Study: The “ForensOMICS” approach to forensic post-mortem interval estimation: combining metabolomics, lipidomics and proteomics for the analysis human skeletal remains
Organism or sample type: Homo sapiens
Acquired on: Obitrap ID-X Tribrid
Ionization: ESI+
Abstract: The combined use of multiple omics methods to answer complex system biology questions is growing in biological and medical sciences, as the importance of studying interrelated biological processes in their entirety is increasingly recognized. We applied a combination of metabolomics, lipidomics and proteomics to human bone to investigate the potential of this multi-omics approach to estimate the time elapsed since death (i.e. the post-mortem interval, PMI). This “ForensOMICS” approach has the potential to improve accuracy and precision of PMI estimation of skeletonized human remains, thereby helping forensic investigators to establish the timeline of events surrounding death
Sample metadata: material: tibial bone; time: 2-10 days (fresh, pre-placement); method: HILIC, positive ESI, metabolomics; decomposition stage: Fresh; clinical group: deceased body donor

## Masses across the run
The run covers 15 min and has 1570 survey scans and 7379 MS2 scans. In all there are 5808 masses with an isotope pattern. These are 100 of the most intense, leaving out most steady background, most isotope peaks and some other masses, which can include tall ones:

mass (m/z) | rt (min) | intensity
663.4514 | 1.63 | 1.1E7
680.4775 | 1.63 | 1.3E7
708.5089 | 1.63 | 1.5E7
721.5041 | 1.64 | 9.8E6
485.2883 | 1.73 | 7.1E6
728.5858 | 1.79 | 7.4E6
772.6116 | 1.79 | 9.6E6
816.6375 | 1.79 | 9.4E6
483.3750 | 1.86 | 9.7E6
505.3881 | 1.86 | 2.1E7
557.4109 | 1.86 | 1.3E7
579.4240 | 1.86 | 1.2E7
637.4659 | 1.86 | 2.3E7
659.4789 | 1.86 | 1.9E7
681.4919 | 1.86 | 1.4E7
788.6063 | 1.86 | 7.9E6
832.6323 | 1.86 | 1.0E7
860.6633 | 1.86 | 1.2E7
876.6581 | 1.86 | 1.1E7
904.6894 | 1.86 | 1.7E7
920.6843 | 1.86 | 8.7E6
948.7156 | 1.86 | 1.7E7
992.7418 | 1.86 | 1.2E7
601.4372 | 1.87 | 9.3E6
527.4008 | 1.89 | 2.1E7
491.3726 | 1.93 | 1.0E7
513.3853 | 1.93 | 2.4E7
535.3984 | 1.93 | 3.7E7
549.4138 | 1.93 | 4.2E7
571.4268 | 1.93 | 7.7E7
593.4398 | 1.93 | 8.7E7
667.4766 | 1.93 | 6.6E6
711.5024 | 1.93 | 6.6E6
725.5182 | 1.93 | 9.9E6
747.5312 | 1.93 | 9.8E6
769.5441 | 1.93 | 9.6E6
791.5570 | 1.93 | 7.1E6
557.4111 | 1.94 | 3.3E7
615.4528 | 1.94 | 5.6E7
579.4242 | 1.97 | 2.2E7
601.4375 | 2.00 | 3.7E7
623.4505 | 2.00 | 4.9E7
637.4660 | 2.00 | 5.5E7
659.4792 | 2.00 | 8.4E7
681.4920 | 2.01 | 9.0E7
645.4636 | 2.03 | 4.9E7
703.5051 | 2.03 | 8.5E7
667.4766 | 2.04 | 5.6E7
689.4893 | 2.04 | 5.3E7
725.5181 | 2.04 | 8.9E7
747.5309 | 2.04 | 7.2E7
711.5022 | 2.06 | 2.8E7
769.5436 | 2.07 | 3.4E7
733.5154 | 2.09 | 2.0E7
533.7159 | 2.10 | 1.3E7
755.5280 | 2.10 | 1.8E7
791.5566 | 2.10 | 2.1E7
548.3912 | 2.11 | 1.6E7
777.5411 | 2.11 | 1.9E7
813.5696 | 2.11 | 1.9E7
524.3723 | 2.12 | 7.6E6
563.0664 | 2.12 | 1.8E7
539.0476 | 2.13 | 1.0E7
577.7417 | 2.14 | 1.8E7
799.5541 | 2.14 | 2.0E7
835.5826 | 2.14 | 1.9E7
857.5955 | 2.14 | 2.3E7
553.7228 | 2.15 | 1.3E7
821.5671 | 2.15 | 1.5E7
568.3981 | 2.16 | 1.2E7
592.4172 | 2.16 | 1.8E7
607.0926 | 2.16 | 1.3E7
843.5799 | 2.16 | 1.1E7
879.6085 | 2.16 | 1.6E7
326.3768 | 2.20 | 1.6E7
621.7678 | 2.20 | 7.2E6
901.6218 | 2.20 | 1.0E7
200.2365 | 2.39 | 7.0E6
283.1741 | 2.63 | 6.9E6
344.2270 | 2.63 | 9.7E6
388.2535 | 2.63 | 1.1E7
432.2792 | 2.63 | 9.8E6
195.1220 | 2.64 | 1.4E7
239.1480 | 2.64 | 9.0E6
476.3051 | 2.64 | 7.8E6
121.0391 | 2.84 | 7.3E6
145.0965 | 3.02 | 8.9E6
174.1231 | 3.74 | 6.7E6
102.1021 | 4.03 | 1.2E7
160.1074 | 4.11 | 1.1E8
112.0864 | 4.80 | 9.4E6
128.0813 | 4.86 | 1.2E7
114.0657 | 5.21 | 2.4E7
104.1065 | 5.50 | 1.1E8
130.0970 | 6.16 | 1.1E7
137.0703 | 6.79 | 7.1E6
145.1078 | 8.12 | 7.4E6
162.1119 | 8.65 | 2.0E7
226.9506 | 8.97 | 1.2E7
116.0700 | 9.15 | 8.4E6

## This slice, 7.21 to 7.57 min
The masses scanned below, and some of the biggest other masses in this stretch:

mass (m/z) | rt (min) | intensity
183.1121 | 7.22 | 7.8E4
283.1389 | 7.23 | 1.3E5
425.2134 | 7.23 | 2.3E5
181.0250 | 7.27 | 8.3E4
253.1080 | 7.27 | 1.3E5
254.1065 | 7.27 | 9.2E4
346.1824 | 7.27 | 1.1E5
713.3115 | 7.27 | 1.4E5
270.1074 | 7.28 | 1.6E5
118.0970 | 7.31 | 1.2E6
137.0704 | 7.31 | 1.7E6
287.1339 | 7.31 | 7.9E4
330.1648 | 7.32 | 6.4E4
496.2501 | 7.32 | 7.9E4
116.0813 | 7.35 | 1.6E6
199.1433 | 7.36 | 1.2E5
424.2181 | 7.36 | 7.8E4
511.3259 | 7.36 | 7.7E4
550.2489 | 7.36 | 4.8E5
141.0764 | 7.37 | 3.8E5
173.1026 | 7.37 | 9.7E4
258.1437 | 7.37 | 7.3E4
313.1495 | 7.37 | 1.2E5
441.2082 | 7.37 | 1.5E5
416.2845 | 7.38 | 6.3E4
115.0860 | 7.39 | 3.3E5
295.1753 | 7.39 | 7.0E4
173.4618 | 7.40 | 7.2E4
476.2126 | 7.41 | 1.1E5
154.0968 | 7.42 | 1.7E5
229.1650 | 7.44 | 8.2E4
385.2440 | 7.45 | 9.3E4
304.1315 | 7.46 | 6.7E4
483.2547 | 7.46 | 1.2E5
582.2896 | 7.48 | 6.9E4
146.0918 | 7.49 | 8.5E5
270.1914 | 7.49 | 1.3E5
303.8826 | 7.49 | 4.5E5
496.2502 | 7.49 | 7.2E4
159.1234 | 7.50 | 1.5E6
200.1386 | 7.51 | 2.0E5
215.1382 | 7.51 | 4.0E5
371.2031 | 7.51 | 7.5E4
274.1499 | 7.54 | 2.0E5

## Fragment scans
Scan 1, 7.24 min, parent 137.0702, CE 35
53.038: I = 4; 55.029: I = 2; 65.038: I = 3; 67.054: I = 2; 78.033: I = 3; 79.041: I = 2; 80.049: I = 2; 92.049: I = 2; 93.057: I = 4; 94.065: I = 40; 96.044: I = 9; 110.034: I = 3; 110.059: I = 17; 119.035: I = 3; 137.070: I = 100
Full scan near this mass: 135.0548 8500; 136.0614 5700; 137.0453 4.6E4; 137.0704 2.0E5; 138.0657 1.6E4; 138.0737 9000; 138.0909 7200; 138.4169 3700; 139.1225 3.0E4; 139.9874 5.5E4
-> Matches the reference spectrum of 1-Methylnicotinamide. Formula C7H9N2O, ion [M]+, structure C[n+]1cccc(C(N)=O)c1.
Peak assignments:
  53.038 C4H5+ (C3H4N2O lost)
  65.038 C5H5+ (C2H4N2O lost)
  67.054 C5H7+ (C2H2N2O lost)
  78.033 C5H4N+ (C2H5NO lost)
  80.049 C5H6N+ (C2H3NO lost)
  92.049 C6H6N+ (CH3NO lost)
  93.057 C6H7N+•
  94.065 C6H8N+ (HNCO lost)
  96.044 C5H6NO+ (C2H3N lost)
  110.059 C6H8NO+ (HCN lost)
  137.070 C7H9N2O+ precursor

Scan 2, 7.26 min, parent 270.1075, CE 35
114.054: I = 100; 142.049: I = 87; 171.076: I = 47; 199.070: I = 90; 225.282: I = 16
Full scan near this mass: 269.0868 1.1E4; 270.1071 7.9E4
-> Composition C11H16N3O5+; not identified further. (p = 0.98).
Peak assignments:
  114.054 C5H8NO2+ (C6H8N2O3 lost)
  142.049 C6H8NO3+ (C5H8N2O2 lost)
  171.076 C7H11N2O3+ (C4H5NO2 lost)
  199.070 C8H11N2O4+ (C3H5NO lost)

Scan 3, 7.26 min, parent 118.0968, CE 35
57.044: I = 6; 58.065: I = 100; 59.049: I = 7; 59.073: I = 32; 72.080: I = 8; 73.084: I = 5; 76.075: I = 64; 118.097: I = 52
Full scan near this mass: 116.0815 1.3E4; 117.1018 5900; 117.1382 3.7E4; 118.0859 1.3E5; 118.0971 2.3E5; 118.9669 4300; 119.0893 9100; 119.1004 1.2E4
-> Ion C4H12N3O+, likely [M+H]+ of C4H11N3O; structure open. (p = 0.99). Class: Organonitrogen compounds.
Candidates for C4H11N3O [M+H]+, with the chance of each:
  2-(3-hydroxypropyl)guanidine, N=C(N)NCCCO, p=0.44
  other, p=0.56
Peak assignments:
  57.044 C2H5N2+ (C2H7NO lost)
  58.065 C3H8N+ (CH4N2O lost)
  59.049 C3H7O+ (CH5N3 lost)
  76.075 C3H10NO+ (CH2N2 lost)
  118.097 C4H12N3O+ precursor

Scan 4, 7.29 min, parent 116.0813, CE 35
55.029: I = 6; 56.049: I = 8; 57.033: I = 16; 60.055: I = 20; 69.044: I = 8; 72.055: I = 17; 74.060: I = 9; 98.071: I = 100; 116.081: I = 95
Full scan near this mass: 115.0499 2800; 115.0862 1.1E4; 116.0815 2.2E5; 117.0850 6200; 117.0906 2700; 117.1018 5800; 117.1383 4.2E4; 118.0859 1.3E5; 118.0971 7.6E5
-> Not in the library, but it fragments like 3-Guanidinopropionic acid (N=C(N)NCCC(=O)O) offset by -15.9949 = -O. Likely C4H9N3O, observed as [M+H]+. The link is tentative.
Peak assignments:
  56.049 C3H6N+ (CH4N2O lost)
  57.033 C3H5O+ (CH5N3 lost)
  74.060 C3H8NO+ (CH2N2 lost)
  98.071 C4H8N3+ (H2O lost)
  116.081 C4H10N3O+ precursor

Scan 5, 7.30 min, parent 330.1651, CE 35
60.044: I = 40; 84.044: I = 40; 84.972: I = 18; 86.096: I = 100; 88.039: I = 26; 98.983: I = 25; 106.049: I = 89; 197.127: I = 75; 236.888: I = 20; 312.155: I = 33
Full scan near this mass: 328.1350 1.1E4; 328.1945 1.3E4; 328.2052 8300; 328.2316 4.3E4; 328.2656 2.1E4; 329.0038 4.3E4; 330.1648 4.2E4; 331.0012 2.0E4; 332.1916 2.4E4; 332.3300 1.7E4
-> Composition C14H24N3O6+; not identified further. (p = 1.00). Class: Carboxylic acids and derivatives.
Candidates, with the chance of each:
  Glu-Leu-Ser, CC(C)CC(NC(=O)C(N)CCC(=O)O)C(=O)NC(CO)C(=O)O as [M+H-H2O]+, p=0.12
  CC(C)CC(NC(=O)C1CCC(=O)N1)C(=O)NC(CO)C(=O)O as [M+H]+ (in silico), p=0.07
  Glu-Ile-Ser, CCC(C)C(NC(=O)C(N)CCC(=O)O)C(=O)NC(CO)C(=O)O as [M+H-H2O]+, p=0.04
  other, p=0.77
Peak assignments:
  60.044 C2H6NO+
  84.044 C4H6NO+
  86.096 C5H12N+
  88.039 C3H6NO2+
  106.049 C3H8NO3+
  197.127 C10H17N2O2+ (C4H7NO4 lost)
  312.155 C14H22N3O5+ (H2O lost)

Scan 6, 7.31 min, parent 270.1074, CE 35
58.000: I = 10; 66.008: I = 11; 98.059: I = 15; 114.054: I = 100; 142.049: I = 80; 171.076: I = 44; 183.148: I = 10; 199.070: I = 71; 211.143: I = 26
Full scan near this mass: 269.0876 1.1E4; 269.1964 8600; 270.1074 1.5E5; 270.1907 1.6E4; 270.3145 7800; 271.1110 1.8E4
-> Tentative composition C11H16N3O5+. (p = 0.51).
Peak assignments:
  98.059 C5H8NO+ (C6H8N2O4 lost)
  114.054 C5H8NO2+ (C6H8N2O3 lost)
  142.049 C6H8NO3+ (C5H8N2O2 lost)
  171.076 C7H11N2O3+ (C4H5NO2 lost)
  199.070 C8H11N2O4+ (C3H5NO lost)

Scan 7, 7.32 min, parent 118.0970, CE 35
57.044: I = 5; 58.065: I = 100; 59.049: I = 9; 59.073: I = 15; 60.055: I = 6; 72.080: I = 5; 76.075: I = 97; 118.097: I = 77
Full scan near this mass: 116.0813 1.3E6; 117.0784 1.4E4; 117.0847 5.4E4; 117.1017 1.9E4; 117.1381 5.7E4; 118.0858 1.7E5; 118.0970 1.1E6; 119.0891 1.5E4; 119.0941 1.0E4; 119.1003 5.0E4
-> Ion C4H12N3O+, likely [M+H]+ of C4H11N3O; structure open. (p = 0.99). Class: Organonitrogen compounds.
Candidates for C4H11N3O [M+H]+, with the chance of each:
  2-(3-hydroxypropyl)guanidine, N=C(N)NCCCO, p=0.44
  other, p=0.56
Peak assignments:
  57.044 C2H5N2+ (C2H7NO lost)
  58.065 C3H8N+ (CH4N2O lost)
  59.049 C3H7O+ (CH5N3 lost)
  76.075 C3H10NO+ (CH2N2 lost)
  118.097 C4H12N3O+ precursor

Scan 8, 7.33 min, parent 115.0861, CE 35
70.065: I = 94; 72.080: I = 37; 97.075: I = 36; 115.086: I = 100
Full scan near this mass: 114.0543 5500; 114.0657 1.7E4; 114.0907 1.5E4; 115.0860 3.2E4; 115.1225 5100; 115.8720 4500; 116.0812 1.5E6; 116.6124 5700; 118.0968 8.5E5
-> Composition C5H11N2O+; not identified further. (p = 1.00). Class: Carboxylic acids and derivatives. May be an in-source fragment.
Peak assignments:
  70.065 C4H8N+ (CH3NO lost)
  72.080 C4H10N+ (HNCO lost)
  97.075 C5H9N2+ (H2O lost)
  115.086 C5H11N2O+ precursor

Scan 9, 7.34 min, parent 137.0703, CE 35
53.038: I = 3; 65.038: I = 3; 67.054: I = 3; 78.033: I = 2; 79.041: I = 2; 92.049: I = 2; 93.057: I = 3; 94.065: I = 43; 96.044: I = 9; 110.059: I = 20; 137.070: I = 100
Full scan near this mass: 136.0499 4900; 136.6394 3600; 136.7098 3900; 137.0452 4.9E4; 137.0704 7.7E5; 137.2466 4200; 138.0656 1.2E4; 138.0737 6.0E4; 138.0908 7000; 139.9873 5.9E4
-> Putatively 1-Methylnicotinamide (C7H9N2O, [M]+): C[n+]1cccc(C(N)=O)c1. (Organoheterocyclic compounds > Pyridines and derivatives).
Peak assignments:
  53.038 C4H5+ (C3H4N2O lost)
  65.038 C5H5+ (C2H4N2O lost)
  67.054 C5H7+ (C2H2N2O lost)
  78.033 C5H4N+ (C2H5NO lost)
  92.049 C6H6N+ (CH3NO lost)
  94.065 C6H8N+ (HNCO lost)
  96.044 C5H6NO+ (C2H3N lost)
  110.059 C6H8NO+ (HCN lost)
  137.070 C7H9N2O+ precursor

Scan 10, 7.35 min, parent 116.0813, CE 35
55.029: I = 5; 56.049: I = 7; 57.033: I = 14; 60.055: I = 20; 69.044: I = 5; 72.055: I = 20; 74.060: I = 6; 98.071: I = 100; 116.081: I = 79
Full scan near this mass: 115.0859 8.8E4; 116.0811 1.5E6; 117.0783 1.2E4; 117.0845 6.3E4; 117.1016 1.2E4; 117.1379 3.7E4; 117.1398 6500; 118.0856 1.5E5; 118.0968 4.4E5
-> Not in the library, but it fragments like 3-Guanidinopropionic acid (N=C(N)NCCC(=O)O) offset by -15.9949 = -O. So [M+H]+ of C4H9N3O. The formula is firmer than the structure.
Peak assignments:
  56.049 C3H6N+ (CH4N2O lost)
  57.033 C3H5O+ (CH5N3 lost)
  98.071 C4H8N3+ (H2O lost)
  116.081 C4H10N3O+ precursor

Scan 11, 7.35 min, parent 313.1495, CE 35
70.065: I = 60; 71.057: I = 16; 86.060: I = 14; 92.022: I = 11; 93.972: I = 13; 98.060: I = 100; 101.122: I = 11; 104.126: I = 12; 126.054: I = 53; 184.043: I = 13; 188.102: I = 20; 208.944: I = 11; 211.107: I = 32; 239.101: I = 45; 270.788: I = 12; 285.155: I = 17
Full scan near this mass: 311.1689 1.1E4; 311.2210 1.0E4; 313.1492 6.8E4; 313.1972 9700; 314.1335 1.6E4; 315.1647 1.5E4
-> Ion C13H21N4O5+, likely [M+H]+ of C13H20N4O5; structure open. (p = 0.96). Class: Carboxylic acids and derivatives.
Candidates for C13H20N4O5 [M+H]+, with the chance of each:
  NC(=O)CNC(=O)C1CC(O)CN1C(=O)C1CCCN1C=O (in silico), p=0.20
  other, p=0.80
Peak assignments:
  70.065 C4H8N+
  86.060 C4H8NO+
  98.060 C5H8NO+
  126.054 C6H8NO2+ (C7H13N3O3 lost)
  188.102 C7H14N3O3+ (C6H7NO2 lost)
  211.107 C10H15N2O3+ (C3H6N2O2 lost)
  239.101 C11H15N2O4+ (C2H6N2O lost)
  285.155 C12H21N4O4+ (CO lost)

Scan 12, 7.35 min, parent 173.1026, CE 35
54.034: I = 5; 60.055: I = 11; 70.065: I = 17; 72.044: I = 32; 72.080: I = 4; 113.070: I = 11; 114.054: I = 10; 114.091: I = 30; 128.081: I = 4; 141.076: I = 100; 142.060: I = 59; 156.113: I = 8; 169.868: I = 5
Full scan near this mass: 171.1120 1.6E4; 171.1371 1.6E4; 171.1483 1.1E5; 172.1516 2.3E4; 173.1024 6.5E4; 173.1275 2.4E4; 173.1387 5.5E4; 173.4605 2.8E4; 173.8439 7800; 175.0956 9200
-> Composition C6H13N4O2+; not identified further. (p = 0.99).
Peak assignments:
  54.034 C3H4N+ (C3H9N3O2 lost)
  70.065 C4H8N+ (C2H5N3O2 lost)
  72.044 C3H6NO+ (C3H7N3O lost)
  72.080 C4H10N+ (C2H3N3O2 lost)
  113.070 C5H9N2O+ (CH4N2O lost)
  114.054 C5H8NO2+ (CH5N3 lost)
  128.081 C5H10N3O+ (CH3NO lost)
  141.076 C5H9N4O+ (CH4O lost)
  142.060 C5H8N3O2+ (CH5N lost)

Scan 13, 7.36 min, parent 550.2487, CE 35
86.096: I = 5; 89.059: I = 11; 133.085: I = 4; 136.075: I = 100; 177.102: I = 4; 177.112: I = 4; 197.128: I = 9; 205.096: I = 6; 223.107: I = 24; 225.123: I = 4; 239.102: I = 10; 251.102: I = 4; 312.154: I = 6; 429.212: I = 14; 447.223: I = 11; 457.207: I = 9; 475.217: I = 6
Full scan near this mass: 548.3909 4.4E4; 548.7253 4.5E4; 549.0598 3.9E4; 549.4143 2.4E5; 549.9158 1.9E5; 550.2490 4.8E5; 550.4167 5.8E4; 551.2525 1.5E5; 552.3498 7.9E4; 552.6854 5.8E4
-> Ion C25H36N5O9+, likely [M+H]+ of C25H35N5O9; structure open. (p = 0.97). Class: Polypeptides.
Candidates for C25H35N5O9 [M+H]+, with the chance of each:
  CC(C)CC(NC(=O)C1CCC(=O)N1)C(=O)NC(CO)C(=O)NC(Cc1ccc(O)cc1)C(=O)NCC(=O)O (in silico), p=0.12
  CCC(C)C(NC(=O)C1CCC(=O)N1)C(=O)NC(CO)C(=O)NC(Cc1ccc(O)cc1)C(=O)NCC(=O)O (in silico), p=0.04
  other, p=0.84
Peak assignments:
  86.096 C5H12N+
  89.059 C4H9O2+
  133.085 C6H13O3+
  136.075 C8H10NO+
  177.102 C10H13N2O+
  197.128 C10H17N2O2+
  205.096 C11H13N2O2+
  223.107 C11H15N2O3+
  225.123 C11H17N2O3+
  239.102 C11H15N2O4+
  251.102 C12H15N2O4+
  312.154 C14H22N3O5+
  457.207 C23H29N4O6+ (C2H7NO3 lost)

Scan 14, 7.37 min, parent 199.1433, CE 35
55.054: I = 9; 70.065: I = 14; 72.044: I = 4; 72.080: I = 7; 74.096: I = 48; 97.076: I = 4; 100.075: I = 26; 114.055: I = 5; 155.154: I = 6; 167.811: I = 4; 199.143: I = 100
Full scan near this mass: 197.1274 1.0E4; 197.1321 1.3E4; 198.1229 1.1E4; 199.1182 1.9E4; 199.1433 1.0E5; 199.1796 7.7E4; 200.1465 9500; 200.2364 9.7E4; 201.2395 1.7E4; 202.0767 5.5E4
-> Composition C10H19N2O2+; not identified further. (p = 0.98).
Peak assignments:
  55.054 C4H7+ (C6H12N2O2 lost)
  70.065 C4H8N+ (C6H11NO2 lost)
  72.044 C3H6NO+ (C7H13NO lost)
  72.080 C4H10N+ (C6H9NO2 lost)
  74.096 C4H12N+ (C6H7NO2 lost)
  97.076 C5H9N2+ (C5H10O2 lost)
  100.075 C5H10NO+ (C5H9NO lost)
  114.055 C5H8NO2+ (C5H11N lost)
  155.154 C9H19N2+ (CO2 lost)
  199.143 C10H19N2O2+ precursor

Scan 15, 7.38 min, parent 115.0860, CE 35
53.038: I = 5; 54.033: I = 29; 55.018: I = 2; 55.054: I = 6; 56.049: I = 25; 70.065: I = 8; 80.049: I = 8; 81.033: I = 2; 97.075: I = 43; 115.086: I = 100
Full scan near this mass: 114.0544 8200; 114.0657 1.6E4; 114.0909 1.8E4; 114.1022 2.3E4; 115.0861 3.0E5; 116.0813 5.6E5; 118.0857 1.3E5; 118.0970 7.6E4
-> Composition C5H11N2O+; not identified further. May be an in-source fragment. (p = 1.00).
Peak assignments:
  53.038 C4H5+ (CH6N2O lost)
  54.033 C3H4N+ (C2H7NO lost)
  55.018 C3H3O+ (C2H8N2 lost)
  55.054 C4H7+ (CH4N2O lost)
  56.049 C3H6N+ (C2H5NO lost)
  70.065 C4H8N+ (CH3NO lost)
  80.049 C5H6N+ (H2O + NH3 lost)
  97.075 C5H9N2+ (H2O lost)
  115.086 C5H11N2O+ precursor

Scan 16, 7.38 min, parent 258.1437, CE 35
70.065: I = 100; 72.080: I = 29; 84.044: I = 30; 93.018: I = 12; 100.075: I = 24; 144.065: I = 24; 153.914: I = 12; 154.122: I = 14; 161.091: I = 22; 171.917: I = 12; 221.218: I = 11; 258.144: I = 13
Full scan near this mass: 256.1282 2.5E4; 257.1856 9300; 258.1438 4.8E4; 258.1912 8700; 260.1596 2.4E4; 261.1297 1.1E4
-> Ion C11H20N3O4+, likely [M+H]+ of C11H19N3O4; structure open. (p = 0.98).
Candidates for C11H19N3O4 [M+H]+, with the chance of each:
  COC(=O)C(CCC(N)=O)NC(=O)C1CCCN1 (in silico), p=0.16
  other, p=0.84
Peak assignments:
  70.065 C4H8N+ (C7H12N2O4 lost)
  72.080 C4H10N+ (C7H10N2O4 lost)
  84.044 C4H6NO+ (C7H14N2O3 lost)
  93.018 C2H5O4+ (C9H15N3 lost)
  100.075 C5H10NO+ (C6H10N2O3 lost)
  144.065 C6H10NO3+ (C5H10N2O lost)
  154.122 C9H16NO+ (C2H4N2O3 lost)
  161.091 C6H13N2O3+ (C5H7NO lost)
  258.144 C11H20N3O4+ precursor

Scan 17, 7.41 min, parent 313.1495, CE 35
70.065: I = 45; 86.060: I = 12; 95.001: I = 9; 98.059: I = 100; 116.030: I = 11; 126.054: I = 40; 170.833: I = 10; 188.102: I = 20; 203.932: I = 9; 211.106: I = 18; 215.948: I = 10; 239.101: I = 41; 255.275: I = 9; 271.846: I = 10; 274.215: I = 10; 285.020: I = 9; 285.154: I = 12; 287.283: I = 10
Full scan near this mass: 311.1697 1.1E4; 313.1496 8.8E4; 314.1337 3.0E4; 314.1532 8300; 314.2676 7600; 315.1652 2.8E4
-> Ion C13H21N4O5+, likely [M+H]+ of C13H20N4O5; structure open. (p = 0.96). Class: Carboxylic acids and derivatives.
Candidates for C13H20N4O5 [M+H]+, with the chance of each:
  NC(=O)CNC(=O)C1CC(O)CN1C(=O)C1CCCN1C=O (in silico), p=0.20
  other, p=0.80
Peak assignments:
  70.065 C4H8N+
  86.060 C4H8NO+
  98.059 C5H8NO+
  126.054 C6H8NO2+ (C7H13N3O3 lost)
  188.102 C7H14N3O3+ (C6H7NO2 lost)
  211.106 C10H15N2O3+ (C3H6N2O2 lost)
  239.101 C11H15N2O4+ (C2H6N2O lost)
  285.154 C12H21N4O4+ (CO lost)

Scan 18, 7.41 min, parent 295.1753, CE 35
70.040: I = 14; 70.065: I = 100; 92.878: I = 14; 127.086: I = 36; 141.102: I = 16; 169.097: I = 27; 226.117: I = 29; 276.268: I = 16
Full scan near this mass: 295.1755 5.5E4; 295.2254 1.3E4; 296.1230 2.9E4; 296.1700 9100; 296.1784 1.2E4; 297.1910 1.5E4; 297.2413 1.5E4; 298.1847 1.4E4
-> Ion C14H23N4O3+, likely [M+H]+ of C14H22N4O3; structure open. (p = 0.92).
Peak assignments:
  70.065 C4H8N+
  127.086 C6H11N2O+ (C8H12N2O2 lost)
  141.102 C7H13N2O+ (C7H10N2O2 lost)
  169.097 C8H13N2O2+ (C6H10N2O lost)
  226.117 C10H16N3O3+ (C4H7N lost)

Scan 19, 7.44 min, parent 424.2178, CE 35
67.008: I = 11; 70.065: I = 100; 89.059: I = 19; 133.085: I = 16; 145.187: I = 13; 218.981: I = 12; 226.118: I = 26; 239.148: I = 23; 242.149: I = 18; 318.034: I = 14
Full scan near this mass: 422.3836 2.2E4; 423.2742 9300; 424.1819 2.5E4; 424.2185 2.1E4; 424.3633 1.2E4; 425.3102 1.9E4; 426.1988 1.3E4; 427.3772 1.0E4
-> Unknown. The spectrum may be mixed.

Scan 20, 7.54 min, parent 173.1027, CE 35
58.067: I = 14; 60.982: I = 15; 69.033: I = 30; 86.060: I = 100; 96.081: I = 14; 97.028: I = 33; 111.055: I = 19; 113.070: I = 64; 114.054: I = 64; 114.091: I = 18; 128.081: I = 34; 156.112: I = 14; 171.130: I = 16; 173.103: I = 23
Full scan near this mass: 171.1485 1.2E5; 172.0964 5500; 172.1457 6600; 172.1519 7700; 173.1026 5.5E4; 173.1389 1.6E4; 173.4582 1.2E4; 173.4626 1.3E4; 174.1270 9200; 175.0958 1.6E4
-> Ion C6H13N4O2+, likely [M+H]+ of C6H12N4O2; structure open. (p = 0.97). Class: Carboxylic acids and derivatives.
Candidates for C6H12N4O2 [M+H]+, with the chance of each:
  N=C(N)NCCCC(=O)C(N)=O (in silico), p=0.14
  other, p=0.86
Peak assignments:
  69.033 C4H5O+ (C2H8N4O lost)
  86.060 C4H8NO+ (C2H5N3O lost)
  111.055 C5H7N2O+ (CH6N2O lost)
  113.070 C5H9N2O+ (CH4N2O lost)
  114.054 C5H8NO2+ (CH5N3 lost)
  128.081 C5H10N3O+ (CH3NO lost)
  173.103 C6H13N4O2+ precursor

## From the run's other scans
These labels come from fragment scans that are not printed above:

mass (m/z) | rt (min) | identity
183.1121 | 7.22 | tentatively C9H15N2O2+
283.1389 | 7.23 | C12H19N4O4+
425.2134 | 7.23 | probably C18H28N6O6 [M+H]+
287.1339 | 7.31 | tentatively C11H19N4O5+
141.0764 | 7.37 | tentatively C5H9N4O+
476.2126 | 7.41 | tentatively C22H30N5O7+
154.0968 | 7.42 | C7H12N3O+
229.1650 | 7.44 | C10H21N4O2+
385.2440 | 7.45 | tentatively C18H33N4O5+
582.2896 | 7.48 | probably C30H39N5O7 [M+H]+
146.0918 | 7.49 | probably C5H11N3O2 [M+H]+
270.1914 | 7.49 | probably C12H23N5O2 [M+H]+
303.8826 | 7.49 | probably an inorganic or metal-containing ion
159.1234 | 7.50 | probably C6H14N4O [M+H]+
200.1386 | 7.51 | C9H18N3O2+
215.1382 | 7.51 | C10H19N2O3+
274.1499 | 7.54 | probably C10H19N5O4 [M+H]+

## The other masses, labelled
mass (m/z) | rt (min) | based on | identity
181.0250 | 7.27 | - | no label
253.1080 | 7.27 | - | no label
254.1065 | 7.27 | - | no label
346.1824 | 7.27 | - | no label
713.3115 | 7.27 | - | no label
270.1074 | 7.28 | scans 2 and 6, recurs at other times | C11H16N3O5+ (perhaps background, or a peak's tail)
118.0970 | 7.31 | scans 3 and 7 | probably C4H11N3O [M+H]+
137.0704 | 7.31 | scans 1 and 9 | putatively 1-Methylnicotinamide, C7H9N2O [M]+
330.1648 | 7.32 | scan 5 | C14H24N3O6+
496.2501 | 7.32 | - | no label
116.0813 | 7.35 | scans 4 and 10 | probably C4H9N3O [M+H]+
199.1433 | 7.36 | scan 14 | C10H19N2O2+
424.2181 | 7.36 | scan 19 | no label
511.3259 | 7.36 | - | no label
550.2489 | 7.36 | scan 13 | probably C25H35N5O9 [M+H]+
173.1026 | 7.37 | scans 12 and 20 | probably C6H12N4O2 [M+H]+
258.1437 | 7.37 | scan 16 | probably C11H19N3O4 [M+H]+
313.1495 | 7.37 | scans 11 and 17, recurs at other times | probably C13H20N4O5 [M+H]+ (perhaps background, or a peak's tail)
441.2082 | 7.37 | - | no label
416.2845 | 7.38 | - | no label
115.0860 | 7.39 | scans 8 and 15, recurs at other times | C5H11N2O+ (perhaps background, or a peak's tail)
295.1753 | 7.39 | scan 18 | probably C14H22N4O3 [M+H]+
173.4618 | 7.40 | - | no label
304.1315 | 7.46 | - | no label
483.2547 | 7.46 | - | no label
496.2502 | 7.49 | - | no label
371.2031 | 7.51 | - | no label